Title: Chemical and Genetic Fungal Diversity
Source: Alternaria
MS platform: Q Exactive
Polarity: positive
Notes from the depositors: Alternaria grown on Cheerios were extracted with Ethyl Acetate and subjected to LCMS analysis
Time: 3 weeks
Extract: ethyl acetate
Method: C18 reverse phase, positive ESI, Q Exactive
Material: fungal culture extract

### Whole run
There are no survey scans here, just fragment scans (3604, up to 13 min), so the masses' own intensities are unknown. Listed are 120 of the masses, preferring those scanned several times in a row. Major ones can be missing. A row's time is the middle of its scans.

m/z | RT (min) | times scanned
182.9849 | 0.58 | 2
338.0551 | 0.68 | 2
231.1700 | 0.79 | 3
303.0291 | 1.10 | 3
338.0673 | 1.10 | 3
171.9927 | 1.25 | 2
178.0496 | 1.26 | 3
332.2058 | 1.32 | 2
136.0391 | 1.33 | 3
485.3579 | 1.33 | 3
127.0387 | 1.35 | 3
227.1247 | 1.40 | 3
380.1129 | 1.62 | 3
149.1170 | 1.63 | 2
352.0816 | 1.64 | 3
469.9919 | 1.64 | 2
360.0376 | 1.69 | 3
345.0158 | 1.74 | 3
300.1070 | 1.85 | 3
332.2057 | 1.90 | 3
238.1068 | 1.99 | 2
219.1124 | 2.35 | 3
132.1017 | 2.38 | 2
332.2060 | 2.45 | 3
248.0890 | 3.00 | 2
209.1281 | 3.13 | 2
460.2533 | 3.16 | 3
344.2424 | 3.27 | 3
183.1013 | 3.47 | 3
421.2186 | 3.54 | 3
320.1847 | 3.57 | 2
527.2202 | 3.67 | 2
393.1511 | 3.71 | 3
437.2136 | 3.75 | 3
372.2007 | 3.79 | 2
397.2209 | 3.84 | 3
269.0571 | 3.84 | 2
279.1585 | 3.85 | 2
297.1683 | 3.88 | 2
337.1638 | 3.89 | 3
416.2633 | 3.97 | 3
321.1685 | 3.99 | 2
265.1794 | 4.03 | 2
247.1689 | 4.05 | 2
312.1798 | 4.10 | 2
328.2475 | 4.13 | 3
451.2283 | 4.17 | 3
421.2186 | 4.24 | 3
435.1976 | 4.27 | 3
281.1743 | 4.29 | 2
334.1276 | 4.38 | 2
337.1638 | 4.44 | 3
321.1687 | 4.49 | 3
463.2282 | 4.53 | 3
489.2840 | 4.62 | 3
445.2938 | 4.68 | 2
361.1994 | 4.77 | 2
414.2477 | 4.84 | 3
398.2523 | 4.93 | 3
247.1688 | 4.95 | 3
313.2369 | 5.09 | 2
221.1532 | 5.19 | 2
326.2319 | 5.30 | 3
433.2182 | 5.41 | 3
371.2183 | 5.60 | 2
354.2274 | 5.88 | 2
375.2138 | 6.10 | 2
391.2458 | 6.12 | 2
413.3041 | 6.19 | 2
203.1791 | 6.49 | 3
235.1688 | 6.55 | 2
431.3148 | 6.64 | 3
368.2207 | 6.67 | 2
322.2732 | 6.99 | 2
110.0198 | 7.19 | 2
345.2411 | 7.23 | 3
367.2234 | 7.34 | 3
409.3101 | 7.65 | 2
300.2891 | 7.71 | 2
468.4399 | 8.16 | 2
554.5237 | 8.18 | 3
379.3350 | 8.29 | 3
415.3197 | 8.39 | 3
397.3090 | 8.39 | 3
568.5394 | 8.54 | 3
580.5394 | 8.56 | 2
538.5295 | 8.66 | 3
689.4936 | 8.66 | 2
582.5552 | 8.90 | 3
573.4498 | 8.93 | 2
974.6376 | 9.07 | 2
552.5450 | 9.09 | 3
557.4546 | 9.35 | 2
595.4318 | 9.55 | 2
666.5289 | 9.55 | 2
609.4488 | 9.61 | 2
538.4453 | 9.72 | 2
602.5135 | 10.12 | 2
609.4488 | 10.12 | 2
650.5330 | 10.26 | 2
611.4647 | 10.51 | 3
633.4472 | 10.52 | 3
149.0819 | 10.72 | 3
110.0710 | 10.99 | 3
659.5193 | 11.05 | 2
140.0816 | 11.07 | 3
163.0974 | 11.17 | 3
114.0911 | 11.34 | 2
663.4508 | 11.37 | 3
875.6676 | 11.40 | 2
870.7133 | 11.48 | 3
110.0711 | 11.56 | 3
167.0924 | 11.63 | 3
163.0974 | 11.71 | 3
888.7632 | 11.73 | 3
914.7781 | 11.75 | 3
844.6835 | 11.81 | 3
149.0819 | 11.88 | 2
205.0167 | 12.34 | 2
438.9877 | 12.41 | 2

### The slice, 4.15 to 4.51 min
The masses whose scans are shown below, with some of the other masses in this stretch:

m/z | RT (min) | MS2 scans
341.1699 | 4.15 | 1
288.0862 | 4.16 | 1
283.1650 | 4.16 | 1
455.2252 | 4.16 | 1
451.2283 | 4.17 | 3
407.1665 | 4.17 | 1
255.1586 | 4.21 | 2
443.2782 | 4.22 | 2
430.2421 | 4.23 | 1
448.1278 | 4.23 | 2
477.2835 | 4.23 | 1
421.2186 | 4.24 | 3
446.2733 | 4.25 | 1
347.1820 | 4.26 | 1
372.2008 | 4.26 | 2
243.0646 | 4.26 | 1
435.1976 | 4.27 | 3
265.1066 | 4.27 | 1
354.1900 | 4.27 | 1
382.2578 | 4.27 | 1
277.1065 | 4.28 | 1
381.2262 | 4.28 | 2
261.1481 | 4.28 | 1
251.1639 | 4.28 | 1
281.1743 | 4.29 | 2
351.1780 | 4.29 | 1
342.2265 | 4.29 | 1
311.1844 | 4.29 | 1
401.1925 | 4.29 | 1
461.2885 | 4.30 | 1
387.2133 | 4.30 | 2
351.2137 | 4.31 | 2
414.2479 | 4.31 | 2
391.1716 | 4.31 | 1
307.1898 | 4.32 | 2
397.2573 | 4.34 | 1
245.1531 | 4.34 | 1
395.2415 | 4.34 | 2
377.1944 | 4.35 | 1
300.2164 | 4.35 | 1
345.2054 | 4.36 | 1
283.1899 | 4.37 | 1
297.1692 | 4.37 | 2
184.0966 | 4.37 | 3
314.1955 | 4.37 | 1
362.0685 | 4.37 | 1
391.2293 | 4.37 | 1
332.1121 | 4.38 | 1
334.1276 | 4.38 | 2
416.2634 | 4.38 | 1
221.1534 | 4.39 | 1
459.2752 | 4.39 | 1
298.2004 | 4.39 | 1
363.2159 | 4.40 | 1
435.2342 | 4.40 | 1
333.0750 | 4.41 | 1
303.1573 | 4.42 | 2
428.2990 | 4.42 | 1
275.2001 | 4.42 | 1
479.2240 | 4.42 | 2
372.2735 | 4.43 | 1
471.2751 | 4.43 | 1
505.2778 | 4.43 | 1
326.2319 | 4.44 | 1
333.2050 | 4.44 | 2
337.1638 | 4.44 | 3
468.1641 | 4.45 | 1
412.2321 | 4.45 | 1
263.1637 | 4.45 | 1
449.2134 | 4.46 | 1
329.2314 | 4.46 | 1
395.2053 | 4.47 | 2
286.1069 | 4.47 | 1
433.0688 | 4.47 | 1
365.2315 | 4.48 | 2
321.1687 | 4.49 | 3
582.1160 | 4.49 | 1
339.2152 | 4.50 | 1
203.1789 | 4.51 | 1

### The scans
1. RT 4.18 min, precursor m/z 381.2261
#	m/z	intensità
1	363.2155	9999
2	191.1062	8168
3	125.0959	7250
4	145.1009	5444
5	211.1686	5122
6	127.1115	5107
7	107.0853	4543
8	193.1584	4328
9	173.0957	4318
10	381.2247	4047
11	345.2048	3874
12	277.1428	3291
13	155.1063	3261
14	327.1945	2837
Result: Composition C21H33O6+; not identified further. Estimated probability 0.99.
Peaks: m/z 107.0853 C8H11+ | m/z 125.0959 C8H13O+ | m/z 127.1115 C8H15O+ | m/z 145.1009 C11H13+ | m/z 155.1063 C9H15O2+ | m/z 173.0957 C12H13O+ | m/z 191.1062 C12H15O2+ | m/z 193.1584 C13H21O+ | m/z 211.1686 C13H23O2+ | m/z 277.1428 C16H21O4+ | m/z 327.1945 C21H27O3+ | m/z 345.2048 C21H29O4+ | m/z 363.2155 C21H31O5+ | m/z 381.2247 precursor

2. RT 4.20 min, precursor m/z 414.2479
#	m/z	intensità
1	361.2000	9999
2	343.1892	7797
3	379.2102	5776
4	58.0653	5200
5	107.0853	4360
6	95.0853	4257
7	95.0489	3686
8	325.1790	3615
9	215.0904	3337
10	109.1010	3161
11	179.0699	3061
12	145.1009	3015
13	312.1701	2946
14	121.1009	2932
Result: Composition C21H36NO7+; not identified further. Estimated probability 1.00.
Peaks: m/z 95.0489 C6H7O+ | m/z 95.0853 C7H11+ | m/z 107.0853 C8H11+ | m/z 109.1010 C8H13+ | m/z 145.1009 C11H13+ | m/z 179.0699 C10H11O3+ | m/z 215.0904 C10H15O5+ | m/z 325.1790 C21H25O3+ | m/z 343.1892 C21H27O4+ | m/z 361.2000 C21H29O5+ | m/z 379.2102 C21H31O6+

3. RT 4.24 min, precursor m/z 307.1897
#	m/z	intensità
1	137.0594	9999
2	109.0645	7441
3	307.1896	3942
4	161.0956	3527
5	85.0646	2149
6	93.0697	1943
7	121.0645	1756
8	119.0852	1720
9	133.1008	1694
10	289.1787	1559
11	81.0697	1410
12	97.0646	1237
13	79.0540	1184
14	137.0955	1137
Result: Composition C18H27O4+; not identified further. Estimated probability 0.99.
Peaks: m/z 79.0540 C6H7+ | m/z 81.0697 C6H9+ | m/z 85.0646 C5H9O+ | m/z 93.0697 C7H9+ | m/z 97.0646 C6H9O+ | m/z 109.0645 C7H9O+ | m/z 119.0852 C9H11+ | m/z 121.0645 C8H9O+ | m/z 137.0594 C8H9O2+ | m/z 137.0955 C9H13O+ | m/z 161.0956 C11H13O+ | m/z 289.1787 C18H25O3+ | m/z 307.1896 precursor

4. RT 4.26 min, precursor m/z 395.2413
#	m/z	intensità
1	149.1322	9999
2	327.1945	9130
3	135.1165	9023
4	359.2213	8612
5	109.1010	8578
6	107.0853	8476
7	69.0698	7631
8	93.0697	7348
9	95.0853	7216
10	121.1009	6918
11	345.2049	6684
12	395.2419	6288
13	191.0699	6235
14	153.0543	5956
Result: Ion C22H35O6+, likely [M+H]+ of C22H34O6; structure open. Estimated probability 0.83.
Peaks: m/z 69.0698 C5H9+ | m/z 93.0697 C7H9+ | m/z 95.0853 C7H11+ | m/z 107.0853 C8H11+ | m/z 109.1010 C8H13+ | m/z 135.1165 C10H15+ | m/z 149.1322 C11H17+ | m/z 153.0543 C8H9O3+ | m/z 191.0699 C11H11O3+ | m/z 327.1945 C21H27O3+ | m/z 345.2049 C21H29O4+ | m/z 359.2213 C22H31O4+ | m/z 395.2419 precursor

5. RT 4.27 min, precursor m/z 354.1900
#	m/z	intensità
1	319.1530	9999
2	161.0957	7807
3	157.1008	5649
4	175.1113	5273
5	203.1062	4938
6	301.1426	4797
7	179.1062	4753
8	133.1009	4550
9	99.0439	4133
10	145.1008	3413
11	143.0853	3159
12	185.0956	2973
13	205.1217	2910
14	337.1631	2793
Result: Composition C18H28NO6+; not identified further. Estimated probability 1.00.
Peaks: m/z 99.0439 C5H7O2+ | m/z 143.0853 C11H11+ | m/z 145.1008 C11H13+ | m/z 157.1008 C12H13+ | m/z 161.0957 C11H13O+ | m/z 175.1113 C12H15O+ | m/z 179.1062 C11H15O2+ | m/z 185.0956 C13H13O+ | m/z 203.1062 C13H15O2+ | m/z 205.1217 C13H17O2+ | m/z 301.1426 C18H21O4+ | m/z 319.1530 C18H23O5+ | m/z 337.1631 C18H25O6+

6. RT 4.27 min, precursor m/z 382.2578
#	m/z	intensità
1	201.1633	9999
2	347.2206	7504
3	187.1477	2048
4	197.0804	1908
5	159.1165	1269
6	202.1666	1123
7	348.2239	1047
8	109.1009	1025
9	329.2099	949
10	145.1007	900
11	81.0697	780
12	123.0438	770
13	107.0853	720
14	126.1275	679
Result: Ion C21H36NO5+, likely [M+NH4]+ of C21H32O5; structure open. Estimated probability 0.99.
Peaks: m/z 81.0697 C6H9+ | m/z 107.0853 C8H11+ | m/z 109.1009 C8H13+ | m/z 123.0438 C7H7O2+ | m/z 145.1007 C11H13+ | m/z 159.1165 C12H15+ | m/z 187.1477 C14H19+ | m/z 197.0804 C10H13O4+ | m/z 201.1633 C15H21+ | m/z 329.2099 C21H29O3+ | m/z 347.2206 C21H31O4+

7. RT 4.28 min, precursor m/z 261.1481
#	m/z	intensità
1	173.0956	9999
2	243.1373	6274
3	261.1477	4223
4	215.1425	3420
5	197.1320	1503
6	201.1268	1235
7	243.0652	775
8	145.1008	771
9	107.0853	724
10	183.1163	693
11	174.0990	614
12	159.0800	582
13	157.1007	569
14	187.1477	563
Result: Composition C16H21O3+; not identified further. Estimated probability 1.00.
Peaks: m/z 107.0853 C8H11+ | m/z 145.1008 C11H13+ | m/z 157.1007 C12H13+ | m/z 159.0800 C11H11O+ | m/z 173.0956 C12H13O+ | m/z 183.1163 C14H15+ | m/z 187.1477 C14H19+ | m/z 197.1320 C15H17+ | m/z 201.1268 C14H17O+ | m/z 215.1425 C15H19O+ | m/z 243.1373 C16H19O2+ | m/z 261.1477 precursor

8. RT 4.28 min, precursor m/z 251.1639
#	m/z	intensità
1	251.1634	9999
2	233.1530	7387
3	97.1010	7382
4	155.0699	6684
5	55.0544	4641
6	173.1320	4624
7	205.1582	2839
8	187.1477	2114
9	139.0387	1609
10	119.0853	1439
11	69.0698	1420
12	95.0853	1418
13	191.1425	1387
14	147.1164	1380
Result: Composition C15H23O3+; not identified further. Estimated probability 1.00.
Peaks: m/z 55.0544 C4H7+ | m/z 69.0698 C5H9+ | m/z 95.0853 C7H11+ | m/z 97.1010 C7H13+ | m/z 119.0853 C9H11+ | m/z 139.0387 C7H7O3+ | m/z 155.0699 C8H11O3+ | m/z 173.1320 C13H17+ | m/z 187.1477 C14H19+ | m/z 191.1425 C13H19O+ | m/z 205.1582 C14H21O+ | m/z 233.1530 C15H21O2+ | m/z 251.1634 precursor

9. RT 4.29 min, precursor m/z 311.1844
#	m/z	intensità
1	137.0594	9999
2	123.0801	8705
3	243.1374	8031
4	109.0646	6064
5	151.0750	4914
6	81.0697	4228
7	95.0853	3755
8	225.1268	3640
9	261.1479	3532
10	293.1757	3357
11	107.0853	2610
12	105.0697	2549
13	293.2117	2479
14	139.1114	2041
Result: Composition C17H27O5+; not identified further. Estimated probability 1.00.
Peaks: m/z 81.0697 C6H9+ | m/z 95.0853 C7H11+ | m/z 105.0697 C8H9+ | m/z 107.0853 C8H11+ | m/z 109.0646 C7H9O+ | m/z 123.0801 C8H11O+ | m/z 137.0594 C8H9O2+ | m/z 139.1114 C9H15O+ | m/z 151.0750 C9H11O2+ | m/z 225.1268 C16H17O+ | m/z 243.1374 C16H19O2+ | m/z 261.1479 C16H21O3+

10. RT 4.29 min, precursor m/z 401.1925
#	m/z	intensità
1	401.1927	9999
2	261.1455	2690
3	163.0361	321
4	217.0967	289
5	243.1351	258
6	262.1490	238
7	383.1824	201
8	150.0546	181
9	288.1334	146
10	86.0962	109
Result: Ion C21H30NaO6+, likely [M+Na]+ of C21H30O6; structure open. Estimated probability 0.90.
Peaks: m/z 163.0361 C7H8NaO3+ | m/z 243.1351 C14H20NaO2+ | m/z 261.1455 C14H22NaO3+ | m/z 383.1824 C21H28NaO5+ | m/z 401.1927 precursor

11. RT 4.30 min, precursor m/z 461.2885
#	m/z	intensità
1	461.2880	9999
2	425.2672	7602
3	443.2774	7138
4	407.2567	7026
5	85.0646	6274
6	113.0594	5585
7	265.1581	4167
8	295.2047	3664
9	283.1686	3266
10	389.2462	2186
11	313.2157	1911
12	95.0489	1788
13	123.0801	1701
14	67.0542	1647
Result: Composition C27H41O6+; not identified further. Estimated probability 1.00.
Peaks: m/z 67.0542 C5H7+ | m/z 85.0646 C5H9O+ | m/z 95.0489 C6H7O+ | m/z 113.0594 C6H9O2+ | m/z 123.0801 C8H11O+ | m/z 283.1686 C19H23O2+ | m/z 295.2047 C21H27O+ | m/z 313.2157 C21H29O2+ | m/z 389.2462 C27H33O2+ | m/z 407.2567 C27H35O3+ | m/z 425.2672 C27H37O4+ | m/z 443.2774 C27H39O5+ | m/z 461.2880 precursor

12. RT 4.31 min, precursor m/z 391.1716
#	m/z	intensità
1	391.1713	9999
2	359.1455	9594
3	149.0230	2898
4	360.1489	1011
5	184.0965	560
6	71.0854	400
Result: Ion C19H28NaO7+, likely [M+Na]+ of C19H28O7; structure open. Estimated probability 0.97.
Peaks: m/z 71.0854 C5H11+ | m/z 149.0230 C8H5O3+ | m/z 359.1455 C18H24NaO6+ | m/z 391.1713 precursor

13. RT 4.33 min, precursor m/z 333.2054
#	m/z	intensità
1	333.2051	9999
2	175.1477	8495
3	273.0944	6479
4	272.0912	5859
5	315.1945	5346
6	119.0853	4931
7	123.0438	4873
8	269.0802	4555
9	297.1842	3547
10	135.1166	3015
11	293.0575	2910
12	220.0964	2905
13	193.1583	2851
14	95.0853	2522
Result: Composition C20H29O4+; not identified further. Estimated probability 0.99.
Chance of each structure for C20H30O5 [M+H-H2O]+: 14-deoxy-11-hydroxyandrographolide, C=C1CCC2C(C)(CO)C(O)CCC2(C)C1C(O)CC1=CCOC1=O, p=0.21 | other, p=0.79
Peaks: m/z 95.0853 C7H11+ | m/z 119.0853 C9H11+ | m/z 123.0438 C7H7O2+ | m/z 135.1166 C10H15+ | m/z 175.1477 C13H19+ | m/z 193.1583 C13H21O+ | m/z 297.1842 C20H25O2+ | m/z 315.1945 C20H27O3+ | m/z 333.2051 precursor

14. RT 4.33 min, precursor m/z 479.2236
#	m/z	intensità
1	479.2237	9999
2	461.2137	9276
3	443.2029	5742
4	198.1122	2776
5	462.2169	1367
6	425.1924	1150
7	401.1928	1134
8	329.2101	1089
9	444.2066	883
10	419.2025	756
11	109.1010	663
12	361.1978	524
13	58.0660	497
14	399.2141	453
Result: Ion C23H36NaO9+, likely [M+Na]+ of C23H36O9; structure open. Estimated probability 0.91.
Peaks: m/z 109.1010 C8H13+ | m/z 329.2101 C21H29O3+ | m/z 361.1978 C19H30NaO5+ | m/z 399.2141 C22H32NaO5+ | m/z 401.1928 C21H30NaO6+ | m/z 419.2025 C21H32NaO7+ | m/z 461.2137 C23H34NaO8+ | m/z 479.2237 precursor

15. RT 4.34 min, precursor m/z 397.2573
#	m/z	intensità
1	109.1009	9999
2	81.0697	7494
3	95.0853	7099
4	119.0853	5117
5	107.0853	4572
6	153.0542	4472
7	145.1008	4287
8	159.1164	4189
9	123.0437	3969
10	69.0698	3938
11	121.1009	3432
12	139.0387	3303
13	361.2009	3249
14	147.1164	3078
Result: Composition C22H37O6+; not identified further. Estimated probability 0.96. Class: Prenol lipids.
Peaks: m/z 69.0698 C5H9+ | m/z 81.0697 C6H9+ | m/z 95.0853 C7H11+ | m/z 107.0853 C8H11+ | m/z 109.1009 C8H13+ | m/z 119.0853 C9H11+ | m/z 123.0437 C7H7O2+ | m/z 139.0387 C7H7O3+ | m/z 145.1008 C11H13+ | m/z 153.0542 C8H9O3+ | m/z 159.1164 C12H15+

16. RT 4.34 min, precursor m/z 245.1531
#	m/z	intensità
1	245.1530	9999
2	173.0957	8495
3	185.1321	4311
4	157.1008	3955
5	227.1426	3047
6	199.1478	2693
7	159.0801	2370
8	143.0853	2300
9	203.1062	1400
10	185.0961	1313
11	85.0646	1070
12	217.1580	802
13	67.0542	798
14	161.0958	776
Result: Composition C16H21O2+; not identified further. Estimated probability 1.00.
Peaks: m/z 67.0542 C5H7+ | m/z 85.0646 C5H9O+ | m/z 143.0853 C11H11+ | m/z 157.1008 C12H13+ | m/z 159.0801 C11H11O+ | m/z 161.0958 C11H13O+ | m/z 173.0957 C12H13O+ | m/z 185.0961 C13H13O+ | m/z 185.1321 C14H17+ | m/z 199.1478 C15H19+ | m/z 203.1062 C13H15O2+ | m/z 217.1580 C15H21O+ | m/z 227.1426 C16H19O+ | m/z 245.1530 precursor

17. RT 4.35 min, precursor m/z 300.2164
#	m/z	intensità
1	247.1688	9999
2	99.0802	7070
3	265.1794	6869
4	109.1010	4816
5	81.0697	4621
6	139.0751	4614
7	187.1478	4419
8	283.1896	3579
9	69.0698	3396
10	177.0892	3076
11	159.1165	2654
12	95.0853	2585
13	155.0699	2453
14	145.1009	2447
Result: Composition C16H30NO4+; not identified further. Estimated probability 1.00.
Peaks: m/z 69.0698 C5H9+ | m/z 81.0697 C6H9+ | m/z 95.0853 C7H11+ | m/z 99.0802 C6H11O+ | m/z 109.1010 C8H13+ | m/z 139.0751 C8H11O2+ | m/z 145.1009 C11H13+ | m/z 155.0699 C8H11O3+ | m/z 159.1165 C12H15+ | m/z 187.1478 C14H19+ | m/z 247.1688 C16H23O2+ | m/z 265.1794 C16H25O3+ | m/z 283.1896 C16H27O4+

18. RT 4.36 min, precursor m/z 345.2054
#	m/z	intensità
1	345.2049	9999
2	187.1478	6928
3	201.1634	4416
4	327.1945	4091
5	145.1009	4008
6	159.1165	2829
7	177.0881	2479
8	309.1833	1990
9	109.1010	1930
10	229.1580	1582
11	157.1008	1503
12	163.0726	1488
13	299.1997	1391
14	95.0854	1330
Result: Composition C21H29O4+; not identified further. Estimated probability 1.00.
Peaks: m/z 95.0854 C7H11+ | m/z 109.1010 C8H13+ | m/z 145.1009 C11H13+ | m/z 157.1008 C12H13+ | m/z 159.1165 C12H15+ | m/z 187.1478 C14H19+ | m/z 201.1634 C15H21+ | m/z 229.1580 C16H21O+ | m/z 299.1997 C20H27O2+ | m/z 309.1833 C21H25O2+ | m/z 327.1945 C21H27O3+ | m/z 345.2049 precursor

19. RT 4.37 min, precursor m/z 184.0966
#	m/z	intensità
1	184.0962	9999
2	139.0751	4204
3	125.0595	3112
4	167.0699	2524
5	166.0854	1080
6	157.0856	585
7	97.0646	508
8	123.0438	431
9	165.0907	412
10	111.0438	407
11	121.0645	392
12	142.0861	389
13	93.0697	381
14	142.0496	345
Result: Ion C9H14NO3+, likely [M+H]+ of C9H13NO3; structure open. Estimated probability 0.91.
Chance of each structure for C9H13NO3 [M+H]+: 3-Aipta, CC(=O)C1=C(O)C(C(C)C)NC1=O, p=0.15 | other, p=0.85
Peaks: m/z 93.0697 C7H9+ | m/z 97.0646 C6H9O+ | m/z 111.0438 C6H7O2+ | m/z 121.0645 C8H9O+ | m/z 123.0438 C7H7O2+ | m/z 125.0595 C7H9O2+ | m/z 139.0751 C8H11O2+ | m/z 142.0496 C6H8NO3+ | m/z 142.0861 C7H12NO2+ | m/z 157.0856 C8H13O3+ | m/z 166.0854 C9H12NO2+ | m/z 167.0699 C9H11O3+ | m/z 184.0962 precursor

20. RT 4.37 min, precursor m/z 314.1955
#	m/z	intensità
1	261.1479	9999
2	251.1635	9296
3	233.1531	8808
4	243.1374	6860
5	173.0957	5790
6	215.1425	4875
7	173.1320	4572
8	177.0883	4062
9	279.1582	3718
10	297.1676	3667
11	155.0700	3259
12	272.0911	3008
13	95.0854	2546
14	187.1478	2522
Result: Composition C16H28NO5+; not identified further. Estimated probability 1.00.
Peaks: m/z 95.0854 C7H11+ | m/z 155.0700 C8H11O3+ | m/z 173.1320 C13H17+ | m/z 187.1478 C14H19+ | m/z 215.1425 C15H19O+ | m/z 233.1531 C15H21O2+ | m/z 243.1374 C16H19O2+ | m/z 251.1635 C15H23O3+ | m/z 261.1479 C16H21O3+ | m/z 279.1582 C16H23O4+

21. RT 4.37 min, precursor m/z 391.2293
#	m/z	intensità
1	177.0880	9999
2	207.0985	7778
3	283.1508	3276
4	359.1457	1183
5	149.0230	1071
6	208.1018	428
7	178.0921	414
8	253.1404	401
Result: [M+H]+, C15H30N6O6, COCN(COC)c1nc(N(COC)COC)nc(N(COC)COC)n1, Hexa(methoxymethyl)melamine [level 2]. (Organic nitrogen compounds / Organonitrogen compounds).
Peaks: m/z 177.0880 C7H9N6+ | m/z 207.0985 C8H11N6O+

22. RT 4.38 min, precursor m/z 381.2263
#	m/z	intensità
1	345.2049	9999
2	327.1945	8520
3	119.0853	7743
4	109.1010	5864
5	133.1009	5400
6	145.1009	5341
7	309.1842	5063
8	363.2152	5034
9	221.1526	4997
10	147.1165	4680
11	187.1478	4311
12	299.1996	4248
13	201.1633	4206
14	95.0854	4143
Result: Composition C21H33O6+; not identified further. Estimated probability 0.99. Class: Prenol lipids.
Peaks: m/z 95.0854 C7H11+ | m/z 109.1010 C8H13+ | m/z 119.0853 C9H11+ | m/z 145.1009 C11H13+ | m/z 187.1478 C14H19+ | m/z 201.1633 C15H21+ | m/z 221.1526 C14H21O2+ | m/z 299.1996 C20H27O2+ | m/z 309.1842 C21H25O2+ | m/z 327.1945 C21H27O3+ | m/z 345.2049 C21H29O4+ | m/z 363.2152 C21H31O5+

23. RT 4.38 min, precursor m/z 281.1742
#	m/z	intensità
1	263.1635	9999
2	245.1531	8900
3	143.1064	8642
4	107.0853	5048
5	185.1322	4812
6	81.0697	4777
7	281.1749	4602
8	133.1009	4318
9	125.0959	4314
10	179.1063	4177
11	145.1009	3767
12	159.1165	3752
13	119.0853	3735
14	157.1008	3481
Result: Composition C16H25O4+; not identified further. Estimated probability 1.00.
Peaks: m/z 81.0697 C6H9+ | m/z 107.0853 C8H11+ | m/z 119.0853 C9H11+ | m/z 125.0959 C8H13O+ | m/z 143.1064 C8H15O2+ | m/z 145.1009 C11H13+ | m/z 159.1165 C12H15+ | m/z 179.1063 C11H15O2+ | m/z 185.1322 C14H17+ | m/z 245.1531 C16H21O2+ | m/z 263.1635 C16H23O3+ | m/z 281.1749 precursor

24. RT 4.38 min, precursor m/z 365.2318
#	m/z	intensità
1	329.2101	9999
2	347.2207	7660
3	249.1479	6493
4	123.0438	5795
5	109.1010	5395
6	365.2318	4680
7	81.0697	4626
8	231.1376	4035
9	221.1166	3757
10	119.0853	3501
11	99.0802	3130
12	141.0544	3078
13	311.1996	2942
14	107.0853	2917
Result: Composition C21H33O5+; not identified further. Estimated probability 1.00. Class: Prenol lipids.
Peaks: m/z 81.0697 C6H9+ | m/z 99.0802 C6H11O+ | m/z 107.0853 C8H11+ | m/z 109.1010 C8H13+ | m/z 119.0853 C9H11+ | m/z 123.0438 C7H7O2+ | m/z 141.0544 C7H9O3+ | m/z 221.1166 C13H17O3+ | m/z 231.1376 C15H19O2+ | m/z 249.1479 C15H21O3+ | m/z 311.1996 C21H27O2+ | m/z 329.2101 C21H29O3+ | m/z 347.2207 C21H31O4+ | m/z 365.2318 precursor

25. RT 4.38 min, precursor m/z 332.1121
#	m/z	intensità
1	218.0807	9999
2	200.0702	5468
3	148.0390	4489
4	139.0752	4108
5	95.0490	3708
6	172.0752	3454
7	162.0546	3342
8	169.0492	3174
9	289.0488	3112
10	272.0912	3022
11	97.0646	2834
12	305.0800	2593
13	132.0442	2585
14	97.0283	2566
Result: Composition C17H18NO6+; not identified further. Estimated probability 0.93.
Peaks: m/z 95.0490 C6H7O+ | m/z 97.0283 C5H5O2+ | m/z 97.0646 C6H9O+ | m/z 132.0442 C8H6NO+ | m/z 139.0752 C8H11O2+ | m/z 148.0390 C8H6NO2+ | m/z 162.0546 C9H8NO2+ | m/z 169.0492 C8H9O4+ | m/z 172.0752 C11H10NO+ | m/z 200.0702 C12H10NO2+ | m/z 218.0807 C12H12NO3+ | m/z 272.0912 C15H14NO4+

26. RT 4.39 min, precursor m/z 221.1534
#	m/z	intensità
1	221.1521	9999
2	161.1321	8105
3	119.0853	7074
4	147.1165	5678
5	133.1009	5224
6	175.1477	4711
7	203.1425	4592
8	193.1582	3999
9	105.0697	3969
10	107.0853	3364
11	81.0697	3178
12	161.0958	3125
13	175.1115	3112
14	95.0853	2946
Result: Composition C14H21O2+; not identified further. Possibly formed in the source. Estimated probability 1.00.
Peaks: m/z 81.0697 C6H9+ | m/z 95.0853 C7H11+ | m/z 105.0697 C8H9+ | m/z 107.0853 C8H11+ | m/z 119.0853 C9H11+ | m/z 161.0958 C11H13O+ | m/z 161.1321 C12H17+ | m/z 175.1115 C12H15O+ | m/z 175.1477 C13H19+ | m/z 193.1582 C13H21O+ | m/z 203.1425 C14H19O+ | m/z 221.1521 precursor

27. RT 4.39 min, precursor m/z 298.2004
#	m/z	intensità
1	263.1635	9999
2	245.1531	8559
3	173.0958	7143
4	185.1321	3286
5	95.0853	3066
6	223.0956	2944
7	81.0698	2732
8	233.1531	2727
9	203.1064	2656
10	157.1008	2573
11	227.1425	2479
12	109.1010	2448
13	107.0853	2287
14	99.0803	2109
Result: Ion C16H28NO4+, likely [M+NH4]+ of C16H24O4; structure open. Estimated probability 0.96.
Peaks: m/z 81.0698 C6H9+ | m/z 95.0853 C7H11+ | m/z 99.0803 C6H11O+ | m/z 107.0853 C8H11+ | m/z 109.1010 C8H13+ | m/z 157.1008 C12H13+ | m/z 185.1321 C14H17+ | m/z 203.1064 C13H15O2+ | m/z 227.1425 C16H19O+ | m/z 233.1531 C15H21O2+ | m/z 245.1531 C16H21O2+ | m/z 263.1635 C16H23O3+

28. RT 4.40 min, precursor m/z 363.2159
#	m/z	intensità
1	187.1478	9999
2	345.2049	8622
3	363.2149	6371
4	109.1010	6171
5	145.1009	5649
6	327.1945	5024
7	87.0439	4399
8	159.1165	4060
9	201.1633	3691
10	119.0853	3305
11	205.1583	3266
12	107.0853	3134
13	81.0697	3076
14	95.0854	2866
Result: Composition C21H31O5+; not identified further. Estimated probability 1.00.
Peaks: m/z 81.0697 C6H9+ | m/z 87.0439 C4H7O2+ | m/z 95.0854 C7H11+ | m/z 107.0853 C8H11+ | m/z 109.1010 C8H13+ | m/z 119.0853 C9H11+ | m/z 145.1009 C11H13+ | m/z 159.1165 C12H15+ | m/z 187.1478 C14H19+ | m/z 201.1633 C15H21+ | m/z 205.1583 C14H21O+ | m/z 327.1945 C21H27O3+ | m/z 345.2049 C21H29O4+ | m/z 363.2149 precursor

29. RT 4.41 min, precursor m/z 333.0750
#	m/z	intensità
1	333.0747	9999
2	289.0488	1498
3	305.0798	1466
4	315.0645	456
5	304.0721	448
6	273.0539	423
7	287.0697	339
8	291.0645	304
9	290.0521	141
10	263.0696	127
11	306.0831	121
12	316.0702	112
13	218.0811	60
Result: Composition C20H13O5+; not identified further. Estimated probability 0.99.
Peaks: m/z 263.0696 C17H11O3+ | m/z 287.0697 C19H11O3+ | m/z 291.0645 C18H11O4+ | m/z 304.0721 C19H12O4+• | m/z 305.0798 C19H13O4+ | m/z 315.0645 C20H11O4+ | m/z 333.0747 precursor

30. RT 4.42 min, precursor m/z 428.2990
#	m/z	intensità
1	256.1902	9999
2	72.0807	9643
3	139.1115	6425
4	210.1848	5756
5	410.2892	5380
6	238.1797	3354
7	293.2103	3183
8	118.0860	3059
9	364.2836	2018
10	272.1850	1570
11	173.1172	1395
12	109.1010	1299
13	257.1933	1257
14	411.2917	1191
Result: Ion C23H42NO6+, likely [M+H]+ of C23H41NO6; structure open. Estimated probability 0.91. Class: Carboxylic acids and derivatives.
Peaks: m/z 72.0807 C4H10N+ | m/z 109.1010 C8H13+ | m/z 118.0860 C5H12NO2+ | m/z 139.1115 C9H15O+ | m/z 173.1172 C9H17O3+ | m/z 210.1848 C13H24NO+ | m/z 238.1797 C14H24NO2+ | m/z 256.1902 C14H26NO3+ | m/z 272.1850 C14H26NO4+ | m/z 293.2103 C18H29O3+ | m/z 364.2836 C22H38NO3+ | m/z 410.2892 C23H40NO5+

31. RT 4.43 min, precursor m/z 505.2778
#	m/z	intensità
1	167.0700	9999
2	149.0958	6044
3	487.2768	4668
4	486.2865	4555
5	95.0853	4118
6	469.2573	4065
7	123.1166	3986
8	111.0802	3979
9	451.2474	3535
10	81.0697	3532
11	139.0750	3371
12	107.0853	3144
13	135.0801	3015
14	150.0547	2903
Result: Composition C28H41O8+; not identified further. Estimated probability 0.99.
Peaks: m/z 81.0697 C6H9+ | m/z 95.0853 C7H11+ | m/z 107.0853 C8H11+ | m/z 111.0802 C7H11O+ | m/z 123.1166 C9H15+ | m/z 135.0801 C9H11O+ | m/z 139.0750 C8H11O2+ | m/z 149.0958 C10H13O+ | m/z 167.0700 C9H11O3+ | m/z 451.2474 C28H35O5+ | m/z 469.2573 C28H37O6+

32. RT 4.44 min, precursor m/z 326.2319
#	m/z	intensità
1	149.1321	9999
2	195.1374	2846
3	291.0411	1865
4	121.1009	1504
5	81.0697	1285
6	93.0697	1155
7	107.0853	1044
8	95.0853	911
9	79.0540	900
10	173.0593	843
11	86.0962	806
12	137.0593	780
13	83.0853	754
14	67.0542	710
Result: Composition C18H32NO4+; not identified further. Estimated probability 1.00.
Peaks: m/z 67.0542 C5H7+ | m/z 79.0540 C6H7+ | m/z 81.0697 C6H9+ | m/z 83.0853 C6H11+ | m/z 86.0962 C5H12N+ | m/z 93.0697 C7H9+ | m/z 95.0853 C7H11+ | m/z 107.0853 C8H11+ | m/z 137.0593 C8H9O2+ | m/z 149.1321 C11H17+ | m/z 173.0593 C11H9O2+ | m/z 195.1374 C12H19O2+

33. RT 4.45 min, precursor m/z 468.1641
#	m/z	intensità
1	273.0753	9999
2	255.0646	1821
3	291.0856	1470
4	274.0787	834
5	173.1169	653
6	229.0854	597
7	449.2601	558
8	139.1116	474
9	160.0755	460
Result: Composition C25H26NO8+; not identified further. Estimated probability 0.96.
Peaks: m/z 139.1116 C9H15O+ | m/z 160.0755 C10H10NO+ | m/z 173.1169 C9H17O3+ | m/z 229.0854 C14H13O3+ | m/z 255.0646 C15H11O4+ | m/z 273.0753 C15H13O5+ | m/z 291.0856 C15H15O6+

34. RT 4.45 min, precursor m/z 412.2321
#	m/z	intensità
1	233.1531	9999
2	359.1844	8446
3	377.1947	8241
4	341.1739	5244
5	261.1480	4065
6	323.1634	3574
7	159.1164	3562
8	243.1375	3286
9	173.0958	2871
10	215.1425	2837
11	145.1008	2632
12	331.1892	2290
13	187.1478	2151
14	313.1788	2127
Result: Ion C21H34NO7+, likely [M+NH4]+ of C21H30O7; structure open. Estimated probability 0.96.
Peaks: m/z 145.1008 C11H13+ | m/z 159.1164 C12H15+ | m/z 173.0958 C12H13O+ | m/z 187.1478 C14H19+ | m/z 215.1425 C15H19O+ | m/z 233.1531 C15H21O2+ | m/z 261.1480 C16H21O3+ | m/z 313.1788 C20H25O3+ | m/z 323.1634 C21H23O3+ | m/z 331.1892 C20H27O4+ | m/z 341.1739 C21H25O4+ | m/z 359.1844 C21H27O5+ | m/z 377.1947 C21H29O6+

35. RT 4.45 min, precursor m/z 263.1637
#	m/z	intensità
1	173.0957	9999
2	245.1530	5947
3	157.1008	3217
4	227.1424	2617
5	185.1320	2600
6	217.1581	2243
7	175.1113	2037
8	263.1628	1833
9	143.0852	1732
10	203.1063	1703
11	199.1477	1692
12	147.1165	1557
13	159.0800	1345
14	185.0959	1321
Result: Appears at about the same time as scan 27, and together they fit one molecule, C16H24O4, as [M+NH4]+ there and [M+H-H2O]+ here. That would make the ion C16H23O3+.
Peaks: m/z 143.0852 C11H11+ | m/z 157.1008 C12H13+ | m/z 159.0800 C11H11O+ | m/z 173.0957 C12H13O+ | m/z 175.1113 C12H15O+ | m/z 185.0959 C13H13O+ | m/z 185.1320 C14H17+ | m/z 199.1477 C15H19+ | m/z 203.1063 C13H15O2+ | m/z 217.1581 C15H21O+ | m/z 227.1424 C16H19O+ | m/z 245.1530 C16H21O2+ | m/z 263.1628 precursor

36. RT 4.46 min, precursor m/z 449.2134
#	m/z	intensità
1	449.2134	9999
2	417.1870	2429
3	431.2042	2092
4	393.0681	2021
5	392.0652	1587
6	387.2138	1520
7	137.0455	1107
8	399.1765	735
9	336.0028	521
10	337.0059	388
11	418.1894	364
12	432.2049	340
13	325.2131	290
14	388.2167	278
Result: Ion C22H34NaO8+, likely [M+Na]+ of C22H34O8; structure open. Estimated probability 0.93.
Peaks: m/z 325.2131 C20H30NaO2+ | m/z 387.2138 C21H32NaO5+ | m/z 417.1870 C21H30NaO7+ | m/z 431.2042 C22H32NaO7+ | m/z 449.2134 precursor

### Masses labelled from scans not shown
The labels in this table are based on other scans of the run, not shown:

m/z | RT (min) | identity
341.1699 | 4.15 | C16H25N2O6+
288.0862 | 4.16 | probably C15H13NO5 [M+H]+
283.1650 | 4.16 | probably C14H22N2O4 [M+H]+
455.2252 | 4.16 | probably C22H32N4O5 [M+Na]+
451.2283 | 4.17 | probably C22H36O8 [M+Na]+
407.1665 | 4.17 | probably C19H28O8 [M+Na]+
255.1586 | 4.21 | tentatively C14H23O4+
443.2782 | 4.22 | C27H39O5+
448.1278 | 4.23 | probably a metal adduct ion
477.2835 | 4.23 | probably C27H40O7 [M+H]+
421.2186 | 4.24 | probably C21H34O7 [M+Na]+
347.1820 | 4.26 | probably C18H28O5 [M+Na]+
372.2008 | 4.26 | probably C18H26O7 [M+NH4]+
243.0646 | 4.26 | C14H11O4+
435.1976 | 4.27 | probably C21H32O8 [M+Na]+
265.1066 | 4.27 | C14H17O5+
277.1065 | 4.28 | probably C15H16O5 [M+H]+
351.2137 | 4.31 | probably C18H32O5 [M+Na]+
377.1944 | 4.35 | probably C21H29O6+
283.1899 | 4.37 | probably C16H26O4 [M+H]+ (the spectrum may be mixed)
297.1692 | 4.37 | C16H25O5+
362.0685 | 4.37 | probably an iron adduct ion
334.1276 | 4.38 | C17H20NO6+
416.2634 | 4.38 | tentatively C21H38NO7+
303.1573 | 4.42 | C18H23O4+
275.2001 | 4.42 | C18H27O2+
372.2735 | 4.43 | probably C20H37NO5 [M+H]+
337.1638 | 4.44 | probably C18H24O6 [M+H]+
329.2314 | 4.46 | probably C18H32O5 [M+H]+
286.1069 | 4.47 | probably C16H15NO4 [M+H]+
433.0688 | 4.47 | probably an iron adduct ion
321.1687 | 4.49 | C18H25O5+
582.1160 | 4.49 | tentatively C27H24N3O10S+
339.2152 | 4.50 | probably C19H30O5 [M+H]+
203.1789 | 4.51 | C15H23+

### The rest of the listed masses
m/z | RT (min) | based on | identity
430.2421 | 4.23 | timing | probably [M+NH4]+ of the molecule that gives 435.1976 (C21H32O8)
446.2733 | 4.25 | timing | probably [M+NH4]+ of the molecule that gives 451.2283 (C22H36O8)
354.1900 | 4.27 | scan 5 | C18H28NO6+
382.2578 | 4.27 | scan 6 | probably C21H32O5 [M+NH4]+
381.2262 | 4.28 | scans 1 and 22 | C21H33O6+
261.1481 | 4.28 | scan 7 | C16H21O3+
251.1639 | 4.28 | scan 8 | C15H23O3+
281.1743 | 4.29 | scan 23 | C16H25O4+
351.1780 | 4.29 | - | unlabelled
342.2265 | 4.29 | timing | probably [M+NH4]+ of the molecule that gives 347.1820 (C18H28O5)
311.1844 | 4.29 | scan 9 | C17H27O5+
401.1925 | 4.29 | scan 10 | probably C21H30O6 [M+Na]+
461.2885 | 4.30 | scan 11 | C27H41O6+
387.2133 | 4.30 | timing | probably [M+Na]+ of the molecule that gives 382.2578 (C21H32O5)
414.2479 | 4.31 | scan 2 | C21H36NO7+
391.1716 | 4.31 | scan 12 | probably C19H28O7 [M+Na]+
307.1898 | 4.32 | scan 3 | C18H27O4+
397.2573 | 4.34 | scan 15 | C22H37O6+
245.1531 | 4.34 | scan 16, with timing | probably [M+H-2H2O]+ of the molecule that gives 298.2004 (C16H24O4)
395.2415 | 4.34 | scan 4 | probably C22H34O6 [M+H]+
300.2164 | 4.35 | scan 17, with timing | probably [M+NH4]+ of the molecule that gives 283.1899 (C16H26O4)
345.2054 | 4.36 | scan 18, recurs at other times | C21H29O4+ (perhaps background, or a peak's tail)
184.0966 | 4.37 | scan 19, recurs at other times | probably C9H13NO3 [M+H]+ (perhaps background, or a peak's tail)
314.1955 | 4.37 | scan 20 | C16H28NO5+
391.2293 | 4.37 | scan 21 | putatively Hexa(methoxymethyl)melamine, C15H30N6O6 [M+H]+, usually a lab contaminant
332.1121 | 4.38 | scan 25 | C17H18NO6+
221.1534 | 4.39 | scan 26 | C14H21O2+
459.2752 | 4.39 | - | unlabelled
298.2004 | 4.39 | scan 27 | probably C16H24O4 [M+NH4]+
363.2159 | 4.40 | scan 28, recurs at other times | C21H31O5+ (perhaps background, or a peak's tail)
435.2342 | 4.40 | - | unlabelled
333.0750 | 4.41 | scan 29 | C20H13O5+
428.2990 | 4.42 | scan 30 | probably C23H41NO6 [M+H]+
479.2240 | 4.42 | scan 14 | probably C23H36O9 [M+Na]+
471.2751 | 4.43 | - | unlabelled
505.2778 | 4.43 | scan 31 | C28H41O8+
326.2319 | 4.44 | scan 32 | C18H32NO4+
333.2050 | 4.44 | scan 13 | C20H29O4+
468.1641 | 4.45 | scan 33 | C25H26NO8+
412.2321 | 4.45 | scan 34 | probably C21H30O7 [M+NH4]+
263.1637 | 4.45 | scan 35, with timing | probably [M+H-H2O]+ of the molecule that gives 298.2004 (C16H24O4)
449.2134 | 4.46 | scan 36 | probably C22H34O8 [M+Na]+
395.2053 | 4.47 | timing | probably [M+H]+ of the molecule that gives 412.2321 (C21H30O7)
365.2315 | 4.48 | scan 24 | C21H33O5+

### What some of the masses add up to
- At 4.17 min, 2 masses probably come from one molecule, C22H36O8: 451.2283 [M+Na]+ and 446.2733 [M+NH4]+.
- At 4.26 min, 2 masses probably come from one molecule, C18H28O5: 347.1820 [M+Na]+ and 342.2265 [M+NH4]+.
- At 4.27 min, 2 masses probably come from one molecule, C21H32O8: 435.1976 [M+Na]+ and 430.2421 [M+NH4]+.
- At 4.27 min, 2 masses probably come from one molecule, C21H32O5: 382.2578 [M+NH4]+ and 387.2133 [M+Na]+.
- At 4.37 min, 2 masses probably come from one molecule, C16H26O4: 283.1899 [M+H]+ and 300.2164 [M+NH4]+.
- At 4.39 min, 3 masses probably come from one molecule, C16H24O4: 298.2004 [M+NH4]+, 263.1637 [M+H-H2O]+ and 245.1531 [M+H-2H2O]+.
- At 4.45 min, 2 masses probably come from one molecule, C21H30O7: 412.2321 [M+NH4]+ and 395.2053 [M+H]+.